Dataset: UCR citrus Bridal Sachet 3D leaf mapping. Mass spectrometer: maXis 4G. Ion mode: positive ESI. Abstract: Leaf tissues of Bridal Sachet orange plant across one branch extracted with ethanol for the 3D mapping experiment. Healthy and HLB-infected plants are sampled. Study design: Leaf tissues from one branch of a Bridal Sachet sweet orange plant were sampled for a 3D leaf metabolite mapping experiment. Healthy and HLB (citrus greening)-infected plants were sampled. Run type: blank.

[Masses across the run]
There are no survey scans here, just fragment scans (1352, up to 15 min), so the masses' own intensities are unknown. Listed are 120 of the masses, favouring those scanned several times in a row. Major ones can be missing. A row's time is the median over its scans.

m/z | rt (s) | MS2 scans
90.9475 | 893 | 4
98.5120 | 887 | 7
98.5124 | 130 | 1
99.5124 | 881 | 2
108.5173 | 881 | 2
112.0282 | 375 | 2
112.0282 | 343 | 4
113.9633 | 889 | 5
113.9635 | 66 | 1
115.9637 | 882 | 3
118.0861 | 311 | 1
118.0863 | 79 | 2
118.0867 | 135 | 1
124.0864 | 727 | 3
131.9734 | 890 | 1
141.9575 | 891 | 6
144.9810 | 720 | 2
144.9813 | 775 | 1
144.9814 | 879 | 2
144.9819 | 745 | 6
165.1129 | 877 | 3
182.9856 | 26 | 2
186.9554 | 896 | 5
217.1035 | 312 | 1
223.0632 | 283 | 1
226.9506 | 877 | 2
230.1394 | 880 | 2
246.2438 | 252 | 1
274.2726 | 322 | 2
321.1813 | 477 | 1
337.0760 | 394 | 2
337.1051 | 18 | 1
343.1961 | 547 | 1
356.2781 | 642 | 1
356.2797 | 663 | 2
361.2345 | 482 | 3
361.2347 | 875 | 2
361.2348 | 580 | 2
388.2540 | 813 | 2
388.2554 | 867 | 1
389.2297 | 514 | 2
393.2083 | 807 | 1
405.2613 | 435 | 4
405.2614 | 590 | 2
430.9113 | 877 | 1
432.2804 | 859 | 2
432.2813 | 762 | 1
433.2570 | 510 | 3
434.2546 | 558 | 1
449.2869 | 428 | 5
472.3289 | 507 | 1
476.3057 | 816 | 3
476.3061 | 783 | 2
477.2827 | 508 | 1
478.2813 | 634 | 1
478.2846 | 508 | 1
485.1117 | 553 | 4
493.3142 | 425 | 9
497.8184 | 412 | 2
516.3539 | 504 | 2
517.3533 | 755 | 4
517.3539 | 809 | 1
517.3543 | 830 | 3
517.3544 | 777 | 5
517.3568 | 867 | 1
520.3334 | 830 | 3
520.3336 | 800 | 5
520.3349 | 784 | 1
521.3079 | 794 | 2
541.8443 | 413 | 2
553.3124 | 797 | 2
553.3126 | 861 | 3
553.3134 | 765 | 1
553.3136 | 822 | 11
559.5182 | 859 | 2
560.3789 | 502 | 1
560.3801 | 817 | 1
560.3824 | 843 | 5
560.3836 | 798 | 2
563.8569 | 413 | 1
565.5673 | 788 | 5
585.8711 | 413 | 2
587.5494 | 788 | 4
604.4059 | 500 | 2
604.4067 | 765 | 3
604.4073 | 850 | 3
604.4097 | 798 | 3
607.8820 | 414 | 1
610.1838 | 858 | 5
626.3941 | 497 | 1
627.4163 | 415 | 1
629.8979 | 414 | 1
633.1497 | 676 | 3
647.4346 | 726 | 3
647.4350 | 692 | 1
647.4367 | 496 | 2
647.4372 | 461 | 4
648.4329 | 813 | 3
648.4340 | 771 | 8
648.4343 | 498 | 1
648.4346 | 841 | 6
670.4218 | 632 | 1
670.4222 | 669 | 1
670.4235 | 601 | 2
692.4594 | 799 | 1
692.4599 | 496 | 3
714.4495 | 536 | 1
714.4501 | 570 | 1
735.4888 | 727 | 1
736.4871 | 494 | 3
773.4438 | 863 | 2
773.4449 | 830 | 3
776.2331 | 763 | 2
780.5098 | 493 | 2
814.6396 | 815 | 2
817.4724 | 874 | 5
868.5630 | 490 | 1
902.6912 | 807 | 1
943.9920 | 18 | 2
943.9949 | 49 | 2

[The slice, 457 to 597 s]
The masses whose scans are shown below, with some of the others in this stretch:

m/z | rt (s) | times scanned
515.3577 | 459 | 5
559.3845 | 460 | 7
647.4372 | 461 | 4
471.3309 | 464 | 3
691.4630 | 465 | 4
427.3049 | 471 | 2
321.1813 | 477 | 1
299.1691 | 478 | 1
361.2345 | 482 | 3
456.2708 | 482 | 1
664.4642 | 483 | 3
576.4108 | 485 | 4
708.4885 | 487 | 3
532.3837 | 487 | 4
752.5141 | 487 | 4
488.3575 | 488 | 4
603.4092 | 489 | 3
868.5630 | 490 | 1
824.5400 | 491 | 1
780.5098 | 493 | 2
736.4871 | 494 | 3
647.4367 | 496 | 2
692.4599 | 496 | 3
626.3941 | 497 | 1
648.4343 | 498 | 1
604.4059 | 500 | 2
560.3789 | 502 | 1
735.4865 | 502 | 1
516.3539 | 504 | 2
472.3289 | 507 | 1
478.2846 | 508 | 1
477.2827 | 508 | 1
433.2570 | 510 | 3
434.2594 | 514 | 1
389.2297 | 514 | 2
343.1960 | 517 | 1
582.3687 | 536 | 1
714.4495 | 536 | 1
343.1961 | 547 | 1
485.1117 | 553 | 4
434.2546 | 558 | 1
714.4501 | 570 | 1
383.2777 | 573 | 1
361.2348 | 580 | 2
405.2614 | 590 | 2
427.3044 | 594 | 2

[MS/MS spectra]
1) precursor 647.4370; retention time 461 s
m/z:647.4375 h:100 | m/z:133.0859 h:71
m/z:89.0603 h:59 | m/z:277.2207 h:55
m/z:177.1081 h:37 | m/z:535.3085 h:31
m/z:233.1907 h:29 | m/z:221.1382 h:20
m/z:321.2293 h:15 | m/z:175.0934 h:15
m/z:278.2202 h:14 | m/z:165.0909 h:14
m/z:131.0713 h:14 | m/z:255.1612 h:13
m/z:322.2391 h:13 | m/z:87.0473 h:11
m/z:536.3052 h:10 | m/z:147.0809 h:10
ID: Ion formula probably C34H63O11+.
Annotated peaks:
- 89.0603 = C4H9O2+
- 131.0713 = C6H11O3+
- 147.0809 = C10H11O+
- 221.1382 = C10H21O5+
- 535.3085 = C26H47O11+
- 647.4375 = precursor
Candidates for C34H62O11 [M+H]+, with the chance of each:
- Oxtoxynol-10, CC(C)(C)CC(C)(C)c1ccc(OCCOCCOCCOCCOCCOCCOCCOCCOCCOCCO)cc1 0.19
- CC(C)(C)c1ccc(OCCOCCOCCOCCOCCOCCOCCOCCOCCOCCO)c(C(C)(C)C)c1 0.16
- CCCCCCCCc1ccc(OCCOCCOCCOCCOCCOCCOCCOCCOCCOCCO)cc1 0.05
- CCCCCCCCc1ccc(C(O)COCCOCCOCCOCCOCCOCCOCCOCCOCCO)cc1 0.05
- other 0.55

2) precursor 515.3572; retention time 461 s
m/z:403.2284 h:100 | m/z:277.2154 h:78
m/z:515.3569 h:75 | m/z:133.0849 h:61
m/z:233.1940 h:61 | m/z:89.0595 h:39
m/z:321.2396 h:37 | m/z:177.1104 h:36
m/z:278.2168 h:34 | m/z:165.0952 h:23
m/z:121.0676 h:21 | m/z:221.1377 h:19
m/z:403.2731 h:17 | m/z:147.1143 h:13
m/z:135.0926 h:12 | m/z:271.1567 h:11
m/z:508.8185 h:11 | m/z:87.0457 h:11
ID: Ion formula probably C28H51O8+.
Annotated peaks:
- 277.2154 = C18H29O2+
- 321.2396 = C20H33O3+
- 403.2284 = C20H35O8+
- 515.3569 = precursor
Candidates for C28H50O8 [M+H]+, with the chance of each:
- CC(C)(C)CC(C)(C)c1ccc(OCCOCCOCCOCCOCCOCCOCCO)cc1 0.20
- CCCCCCCCc1ccc(OCCOCCOCCOCCOCCOCCOCCO)cc1 0.15
- CCCCCCCCCc1ccc(O)c(COCCOCCOCCOCCOCCOCCO)c1 0.04
- CCCCCCCCc1ccc(C(O)COCCOCCOCCOCCOCCOCCO)cc1 0.03
- CCCCCC(C)(C)c1ccc(OCCOCCOCCOCCOCCOCCOCCO)cc1 0.03
- other 0.55

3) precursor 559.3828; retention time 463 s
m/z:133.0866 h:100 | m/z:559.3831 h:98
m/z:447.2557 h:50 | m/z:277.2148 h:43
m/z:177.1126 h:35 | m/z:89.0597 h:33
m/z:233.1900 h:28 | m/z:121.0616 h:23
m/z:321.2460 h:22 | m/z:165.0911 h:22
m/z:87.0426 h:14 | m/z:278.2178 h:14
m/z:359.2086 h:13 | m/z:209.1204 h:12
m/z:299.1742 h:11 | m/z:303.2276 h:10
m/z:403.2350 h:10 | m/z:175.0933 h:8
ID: Tentatively Anapoe-X-114, CC(C)(C)CC(C)(C)c1ccc(OCCOCCOCCOCCOCCOCCOCCOCCO)cc1 or a related isomer (C30H54O9, [M+H]+).
Annotated peaks:
- 87.0426 = C4H7O2+
- 89.0597 = C4H9O2+
- 277.2148 = C18H29O2+
- 359.2086 = C18H31O7+
- 403.2350 = C20H35O8+
- 447.2557 = C22H39O9+
- 559.3831 = precursor
Candidates for C30H54O9 [M+H]+, with the chance of each:
- Anapoe-X-114, CC(C)(C)CC(C)(C)c1ccc(OCCOCCOCCOCCOCCOCCOCCOCCO)cc1 0.41
- other 0.59

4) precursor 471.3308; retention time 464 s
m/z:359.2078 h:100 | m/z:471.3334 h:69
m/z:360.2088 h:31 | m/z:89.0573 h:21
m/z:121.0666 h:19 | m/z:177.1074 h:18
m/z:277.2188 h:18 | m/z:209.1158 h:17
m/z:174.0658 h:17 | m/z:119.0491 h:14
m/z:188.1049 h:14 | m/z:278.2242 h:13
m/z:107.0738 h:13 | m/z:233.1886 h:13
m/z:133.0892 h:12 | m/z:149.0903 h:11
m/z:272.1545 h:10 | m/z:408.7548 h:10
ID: Ion formula probably C26H47O7+. A better scan would help confirm this.
Annotated peaks:
- 119.0491 = C8H7O+
- 209.1158 = C12H17O3+
- 359.2078 = C18H31O7+
- 471.3334 = precursor
Candidates for C26H46O7 [M+H]+, with the chance of each:
- CC(C)(C)CC(C)(C)c1ccc(OCCOCCOCCOCCOCCOCCO)cc1 0.15
- CCCCCCCCc1ccc(OCCOCCOCCOCCOCCOCCO)cc1 0.07
- CCCCCCCCOCCOCCOCCOCCOCCOCCOc1ccccc1 0.05
- CC(C)CCCCCc1ccccc1OCCOCCOCCOCCOCCOCCO 0.04
- other 0.69

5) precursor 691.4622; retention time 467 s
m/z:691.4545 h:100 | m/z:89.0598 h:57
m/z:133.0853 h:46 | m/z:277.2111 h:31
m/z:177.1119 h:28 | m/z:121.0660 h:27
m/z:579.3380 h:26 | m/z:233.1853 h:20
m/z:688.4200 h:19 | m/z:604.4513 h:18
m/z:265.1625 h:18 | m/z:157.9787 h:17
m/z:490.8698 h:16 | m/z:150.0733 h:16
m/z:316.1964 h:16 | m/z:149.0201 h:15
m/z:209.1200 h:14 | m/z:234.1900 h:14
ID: Ion formula probably C36H67O12+. A better scan would help confirm this.

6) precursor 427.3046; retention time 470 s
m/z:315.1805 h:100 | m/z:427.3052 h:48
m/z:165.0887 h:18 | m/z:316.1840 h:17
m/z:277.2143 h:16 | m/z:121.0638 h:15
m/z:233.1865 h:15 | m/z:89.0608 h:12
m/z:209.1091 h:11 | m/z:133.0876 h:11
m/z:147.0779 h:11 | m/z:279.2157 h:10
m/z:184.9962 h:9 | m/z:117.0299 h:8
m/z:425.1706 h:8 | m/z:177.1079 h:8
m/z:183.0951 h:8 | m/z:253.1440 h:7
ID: Ion formula probably C24H43O6+. Another ion of the same compound would help confirm this.
Annotated peaks:
- 121.0638 = C8H9O+
- 253.1440 = C14H21O4+
- 277.2143 = C18H29O2+
- 279.2157 = C14H31O5+
- 315.1805 = C16H27O6+
- 427.3052 = precursor

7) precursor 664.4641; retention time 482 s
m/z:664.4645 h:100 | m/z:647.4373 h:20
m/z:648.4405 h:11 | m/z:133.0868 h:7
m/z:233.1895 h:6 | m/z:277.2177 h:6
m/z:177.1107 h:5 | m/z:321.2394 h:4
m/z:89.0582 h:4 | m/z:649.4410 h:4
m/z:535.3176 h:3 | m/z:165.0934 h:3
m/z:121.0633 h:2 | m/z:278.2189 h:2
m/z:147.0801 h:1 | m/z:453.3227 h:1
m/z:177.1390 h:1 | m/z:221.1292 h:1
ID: Tentatively Oxtoxynol-10, CC(C)(C)CC(C)(C)c1ccc(OCCOCCOCCOCCOCCOCCOCCOCCOCCOCCO)cc1 (C34H62O11, [M+NH4]+).
Annotated peaks:
- 89.0582 = C4H9O2+
- 121.0633 = C8H9O+
- 147.0801 = C10H11O+
- 277.2177 = C18H29O2+
- 321.2394 = C20H33O3+
- 647.4373 = C34H63O11+ loss of NH3
- 664.4645 = precursor
Candidates for C34H62O11 [M+NH4]+, with the chance of each:
- Oxtoxynol-10, CC(C)(C)CC(C)(C)c1ccc(OCCOCCOCCOCCOCCOCCOCCOCCOCCOCCO)cc1 0.58
- CCCCCCCCc1ccc(OCCOCCOCCOCCOCCOCCOCCOCCOCCOCCO)cc1 0.10
- CCCCCC(C)(C)c1ccc(OCCOCCOCCOCCOCCOCCOCCOCCOCCOCCO)cc1 0.04
- other 0.28

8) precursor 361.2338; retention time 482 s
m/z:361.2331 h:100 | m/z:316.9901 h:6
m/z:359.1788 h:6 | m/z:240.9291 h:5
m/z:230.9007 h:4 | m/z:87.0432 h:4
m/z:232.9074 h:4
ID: Ion formula probably C20H34NaO4+. A better scan would help confirm this.

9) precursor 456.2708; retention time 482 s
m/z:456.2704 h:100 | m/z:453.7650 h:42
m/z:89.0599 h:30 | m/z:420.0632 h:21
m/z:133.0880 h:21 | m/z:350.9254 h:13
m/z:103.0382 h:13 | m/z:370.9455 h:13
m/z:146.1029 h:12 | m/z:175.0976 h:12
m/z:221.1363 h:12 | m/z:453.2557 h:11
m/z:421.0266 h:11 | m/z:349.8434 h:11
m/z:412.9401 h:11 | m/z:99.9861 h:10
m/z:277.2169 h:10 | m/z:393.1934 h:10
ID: Fragments with one fitting formula: 103.0382 C4H7O3+, 89.0599 C4H9O2+. Possible markers: 89.0599 (polyethylene glycol unit). Formula: undetermined. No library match.

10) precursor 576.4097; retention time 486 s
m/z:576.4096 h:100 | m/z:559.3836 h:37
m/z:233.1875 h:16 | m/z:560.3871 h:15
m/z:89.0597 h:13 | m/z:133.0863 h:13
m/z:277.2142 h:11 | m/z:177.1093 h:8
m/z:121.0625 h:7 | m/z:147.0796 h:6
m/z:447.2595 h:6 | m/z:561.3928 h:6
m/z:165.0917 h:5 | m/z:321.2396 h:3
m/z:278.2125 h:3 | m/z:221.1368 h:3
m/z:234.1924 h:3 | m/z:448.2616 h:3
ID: [M+NH4]+ of C30H54O9, probably Anapoe-X-114, CC(C)(C)CC(C)(C)c1ccc(OCCOCCOCCOCCOCCOCCOCCOCCO)cc1.
Annotated peaks:
- 89.0597 = C4H9O2+ from *CCOCCO
- 147.0796 = C10H11O+
- 221.1368 = C10H21O5+ from *CCOCCOCCOCCOCCO
- 277.2142 = C18H29O2+ from *CCOCCOc1ccc(C(C)(C)CC(C)(C)C)cc1
- 278.2125 = C17H28NO2+
- 447.2595 = C22H39O9+ from *c1ccc(OCCOCCOCCOCCOCCOCCOCCOCCO)cc1
- 559.3836 = C30H55O9+ loss of NH3
- 576.4096 = precursor
Candidates for C30H54O9 [M+NH4]+, with the chance of each:
- Anapoe-X-114, CC(C)(C)CC(C)(C)c1ccc(OCCOCCOCCOCCOCCOCCOCCOCCO)cc1 0.73
- CCCCCCCCc1ccc(OCCOCCOCCOCCOCCOCCOCCOCCO)cc1 0.04
- other 0.23

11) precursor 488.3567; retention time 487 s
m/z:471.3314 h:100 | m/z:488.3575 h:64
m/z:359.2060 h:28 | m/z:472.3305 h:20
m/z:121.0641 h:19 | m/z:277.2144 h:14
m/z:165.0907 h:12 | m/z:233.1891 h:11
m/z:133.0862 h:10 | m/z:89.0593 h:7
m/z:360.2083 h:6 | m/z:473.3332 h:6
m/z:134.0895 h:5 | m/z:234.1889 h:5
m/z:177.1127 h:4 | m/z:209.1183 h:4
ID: [M+NH4]+ of C26H46O7, probably CC(C)(C)CC(C)(C)c1ccc(OCCOCCOCCOCCOCCOCCO)cc1.
Annotated peaks:
- 121.0641 = C8H9O+
- 359.2060 = C18H31O7+ from *c1ccc(OCCOCCOCCOCCOCCOCCO)cc1
- 471.3314 = C26H47O7+ loss of NH3
- 488.3575 = precursor
Candidates for C26H46O7 [M+NH4]+, with the chance of each:
- CC(C)(C)CC(C)(C)c1ccc(OCCOCCOCCOCCOCCOCCO)cc1 0.75
- other 0.25

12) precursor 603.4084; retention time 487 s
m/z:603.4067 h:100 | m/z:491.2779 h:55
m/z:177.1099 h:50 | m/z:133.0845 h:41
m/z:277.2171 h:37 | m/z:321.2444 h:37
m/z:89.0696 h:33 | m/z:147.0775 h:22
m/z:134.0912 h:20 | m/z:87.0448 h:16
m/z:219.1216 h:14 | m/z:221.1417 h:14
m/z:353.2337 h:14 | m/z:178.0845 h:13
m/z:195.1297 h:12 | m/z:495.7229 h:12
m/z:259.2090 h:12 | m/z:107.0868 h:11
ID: Ion formula probably C32H59O10+.

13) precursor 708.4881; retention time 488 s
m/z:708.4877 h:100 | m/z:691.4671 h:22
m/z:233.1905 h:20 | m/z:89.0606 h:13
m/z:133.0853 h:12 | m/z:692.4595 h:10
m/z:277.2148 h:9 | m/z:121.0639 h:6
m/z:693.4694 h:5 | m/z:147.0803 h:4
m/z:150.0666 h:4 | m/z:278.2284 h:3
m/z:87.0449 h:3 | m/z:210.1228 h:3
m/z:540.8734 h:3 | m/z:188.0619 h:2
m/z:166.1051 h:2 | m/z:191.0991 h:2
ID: Ion formula probably C36H70NO12+.
Annotated peaks:
- 87.0449 = C4H7O2+
- 89.0606 = C4H9O2+
- 121.0639 = C8H9O+
- 147.0803 = C10H11O+
- 166.1051 = C6H16NO4+
- 277.2148 = C18H29O2+
- 692.4595 = C35H66NO12+ loss of CH4
- 708.4877 = precursor

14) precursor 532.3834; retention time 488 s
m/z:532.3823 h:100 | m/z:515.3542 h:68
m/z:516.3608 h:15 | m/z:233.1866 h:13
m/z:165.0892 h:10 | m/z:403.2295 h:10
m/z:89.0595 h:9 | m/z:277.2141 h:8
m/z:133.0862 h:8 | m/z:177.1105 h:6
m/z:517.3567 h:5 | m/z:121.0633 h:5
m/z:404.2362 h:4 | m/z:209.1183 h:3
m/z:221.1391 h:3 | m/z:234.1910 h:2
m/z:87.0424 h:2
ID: [M+NH4]+ of C28H50O8, probably CC(C)(C)CC(C)(C)c1ccc(OCCOCCOCCOCCOCCOCCOCCO)cc1.
Annotated peaks:
- 121.0633 = C8H9O+
- 277.2141 = C18H29O2+ from *CCOCCOc1ccc(C(C)(C)CC(C)(C)C)cc1
- 403.2295 = C20H35O8+ from *c1ccc(OCCOCCOCCOCCOCCOCCOCCO)cc1
- 515.3542 = C28H51O8+ loss of NH3
- 532.3823 = precursor
Candidates for C28H50O8 [M+NH4]+, with the chance of each:
- CC(C)(C)CC(C)(C)c1ccc(OCCOCCOCCOCCOCCOCCOCCO)cc1 0.75
- CCCCCC(C)(C)c1ccc(OCCOCCOCCOCCOCCOCCOCCO)cc1 0.04
- other 0.21

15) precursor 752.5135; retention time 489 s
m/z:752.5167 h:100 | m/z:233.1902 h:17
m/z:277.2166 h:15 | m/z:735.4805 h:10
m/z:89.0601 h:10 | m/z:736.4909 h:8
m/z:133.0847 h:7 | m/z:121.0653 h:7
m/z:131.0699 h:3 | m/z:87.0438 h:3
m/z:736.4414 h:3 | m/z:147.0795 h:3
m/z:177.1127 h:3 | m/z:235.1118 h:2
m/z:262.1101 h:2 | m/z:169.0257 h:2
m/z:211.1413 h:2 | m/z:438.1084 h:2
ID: Ion formula probably C38H74NO13+.
Annotated peaks:
- 87.0438 = C4H7O2+
- 89.0601 = C4H9O2+
- 121.0653 = C8H9O+
- 131.0699 = C6H11O3+
- 147.0795 = C10H11O+
- 235.1118 = C17H15O+
- 277.2166 = C18H29O2+
- 735.4805 = C38H71O13+ loss of NH3
- 752.5167 = precursor
Candidates for C38H70O13 [M+NH4]+, with the chance of each:
- CCCCCCCCc1ccc(OCCOCCOCCOCCOCCOCCOCCOCCOCCOCCOCCOCCO)cc1 0.08
- CC(C)(C)CC(C)(C)c1ccc(OCCOCCOCCOCCOCCOCCOCCOCCOCCOCCOCCOCCO)cc1 0.04
- other 0.88

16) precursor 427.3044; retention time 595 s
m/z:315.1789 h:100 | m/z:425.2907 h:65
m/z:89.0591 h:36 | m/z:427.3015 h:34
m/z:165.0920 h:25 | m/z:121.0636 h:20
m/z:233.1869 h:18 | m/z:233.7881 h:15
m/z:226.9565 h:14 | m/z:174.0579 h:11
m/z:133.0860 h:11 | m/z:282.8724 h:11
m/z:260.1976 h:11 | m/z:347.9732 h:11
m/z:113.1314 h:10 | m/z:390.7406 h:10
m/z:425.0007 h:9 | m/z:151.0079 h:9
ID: Composition C24H43O6+; not identified further. Another ion of the same compound would help confirm this.
Annotated peaks:
- 113.1314 = C8H17+
- 121.0636 = C8H9O+
- 315.1789 = C16H27O6+
- 427.3015 = precursor

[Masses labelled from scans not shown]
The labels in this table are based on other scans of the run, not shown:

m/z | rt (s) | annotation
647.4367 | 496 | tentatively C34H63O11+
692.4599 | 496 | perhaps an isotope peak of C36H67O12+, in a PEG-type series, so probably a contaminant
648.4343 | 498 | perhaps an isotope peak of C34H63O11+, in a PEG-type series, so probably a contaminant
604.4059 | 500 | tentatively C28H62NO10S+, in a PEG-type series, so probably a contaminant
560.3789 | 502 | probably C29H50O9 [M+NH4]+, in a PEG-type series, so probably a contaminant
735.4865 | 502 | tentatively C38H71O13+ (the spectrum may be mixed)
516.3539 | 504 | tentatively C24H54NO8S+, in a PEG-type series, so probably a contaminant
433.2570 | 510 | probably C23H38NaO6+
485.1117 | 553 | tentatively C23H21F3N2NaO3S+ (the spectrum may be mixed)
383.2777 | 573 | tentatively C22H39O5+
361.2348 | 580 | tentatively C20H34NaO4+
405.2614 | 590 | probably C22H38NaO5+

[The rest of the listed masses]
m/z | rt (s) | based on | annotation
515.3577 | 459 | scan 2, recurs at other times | tentatively C28H51O8+ (perhaps background, or a peak's tail)
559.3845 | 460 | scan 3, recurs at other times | tentatively Anapoe-X-114 or an isomer, C30H54O9 [M+H]+, usually a lab contaminant (perhaps background, or a peak's tail)
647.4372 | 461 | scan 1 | tentatively C34H63O11+
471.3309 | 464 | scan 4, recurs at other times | tentatively C26H47O7+ (perhaps background, or a peak's tail)
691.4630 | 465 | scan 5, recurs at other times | tentatively C36H67O12+ (perhaps background, or a peak's tail)
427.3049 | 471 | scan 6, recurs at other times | tentatively C24H43O6+ (perhaps background, or a peak's tail)
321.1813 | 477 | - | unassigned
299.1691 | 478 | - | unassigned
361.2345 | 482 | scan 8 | tentatively C20H34NaO4+
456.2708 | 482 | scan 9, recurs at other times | unassigned (perhaps background, or a peak's tail)
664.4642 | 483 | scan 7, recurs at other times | tentatively Oxtoxynol-10, C34H62O11 [M+NH4]+, usually a lab contaminant (perhaps background, or a peak's tail)
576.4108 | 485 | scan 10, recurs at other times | likely Anapoe-X-114, C30H54O9 [M+NH4]+, usually a lab contaminant (perhaps background, or a peak's tail)
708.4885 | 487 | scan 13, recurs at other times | tentatively C36H70NO12+ (perhaps background, or a peak's tail)
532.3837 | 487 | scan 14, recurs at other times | likely CC(C)(C)CC(C)(C)c1ccc(OCCOCCOCCOCCOCCOCCOCCO)cc1, C28H50O8 [M+NH4]+, usually a lab contaminant (perhaps background, or a peak's tail)
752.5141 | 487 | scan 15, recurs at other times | tentatively C38H74NO13+ (perhaps background, or a peak's tail)
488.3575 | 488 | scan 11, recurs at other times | likely CC(C)(C)CC(C)(C)c1ccc(OCCOCCOCCOCCOCCOCCO)cc1, C26H46O7 [M+NH4]+, usually a lab contaminant (perhaps background, or a peak's tail)
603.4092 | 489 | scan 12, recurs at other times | tentatively C32H59O10+ (perhaps background, or a peak's tail)
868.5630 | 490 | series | probably a PEG-type polymer or detergent, one of a series with steps of C2H4O
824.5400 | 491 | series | probably a PEG-type polymer or detergent, one of a series with steps of C2H4O
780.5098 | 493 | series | probably a PEG-type polymer or detergent, one of a series with steps of C2H4O
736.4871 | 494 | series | probably a PEG-type polymer or detergent, one of a series with steps of C2H4O
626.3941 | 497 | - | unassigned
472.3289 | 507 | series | probably a PEG-type polymer or detergent, one of a series with steps of C2H4O
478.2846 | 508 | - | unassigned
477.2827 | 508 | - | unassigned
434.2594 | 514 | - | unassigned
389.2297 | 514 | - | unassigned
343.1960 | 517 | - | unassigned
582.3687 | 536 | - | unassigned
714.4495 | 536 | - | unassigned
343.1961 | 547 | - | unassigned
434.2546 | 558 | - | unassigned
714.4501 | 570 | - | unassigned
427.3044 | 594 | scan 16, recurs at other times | probably C24H43O6+ (perhaps background, or a peak's tail)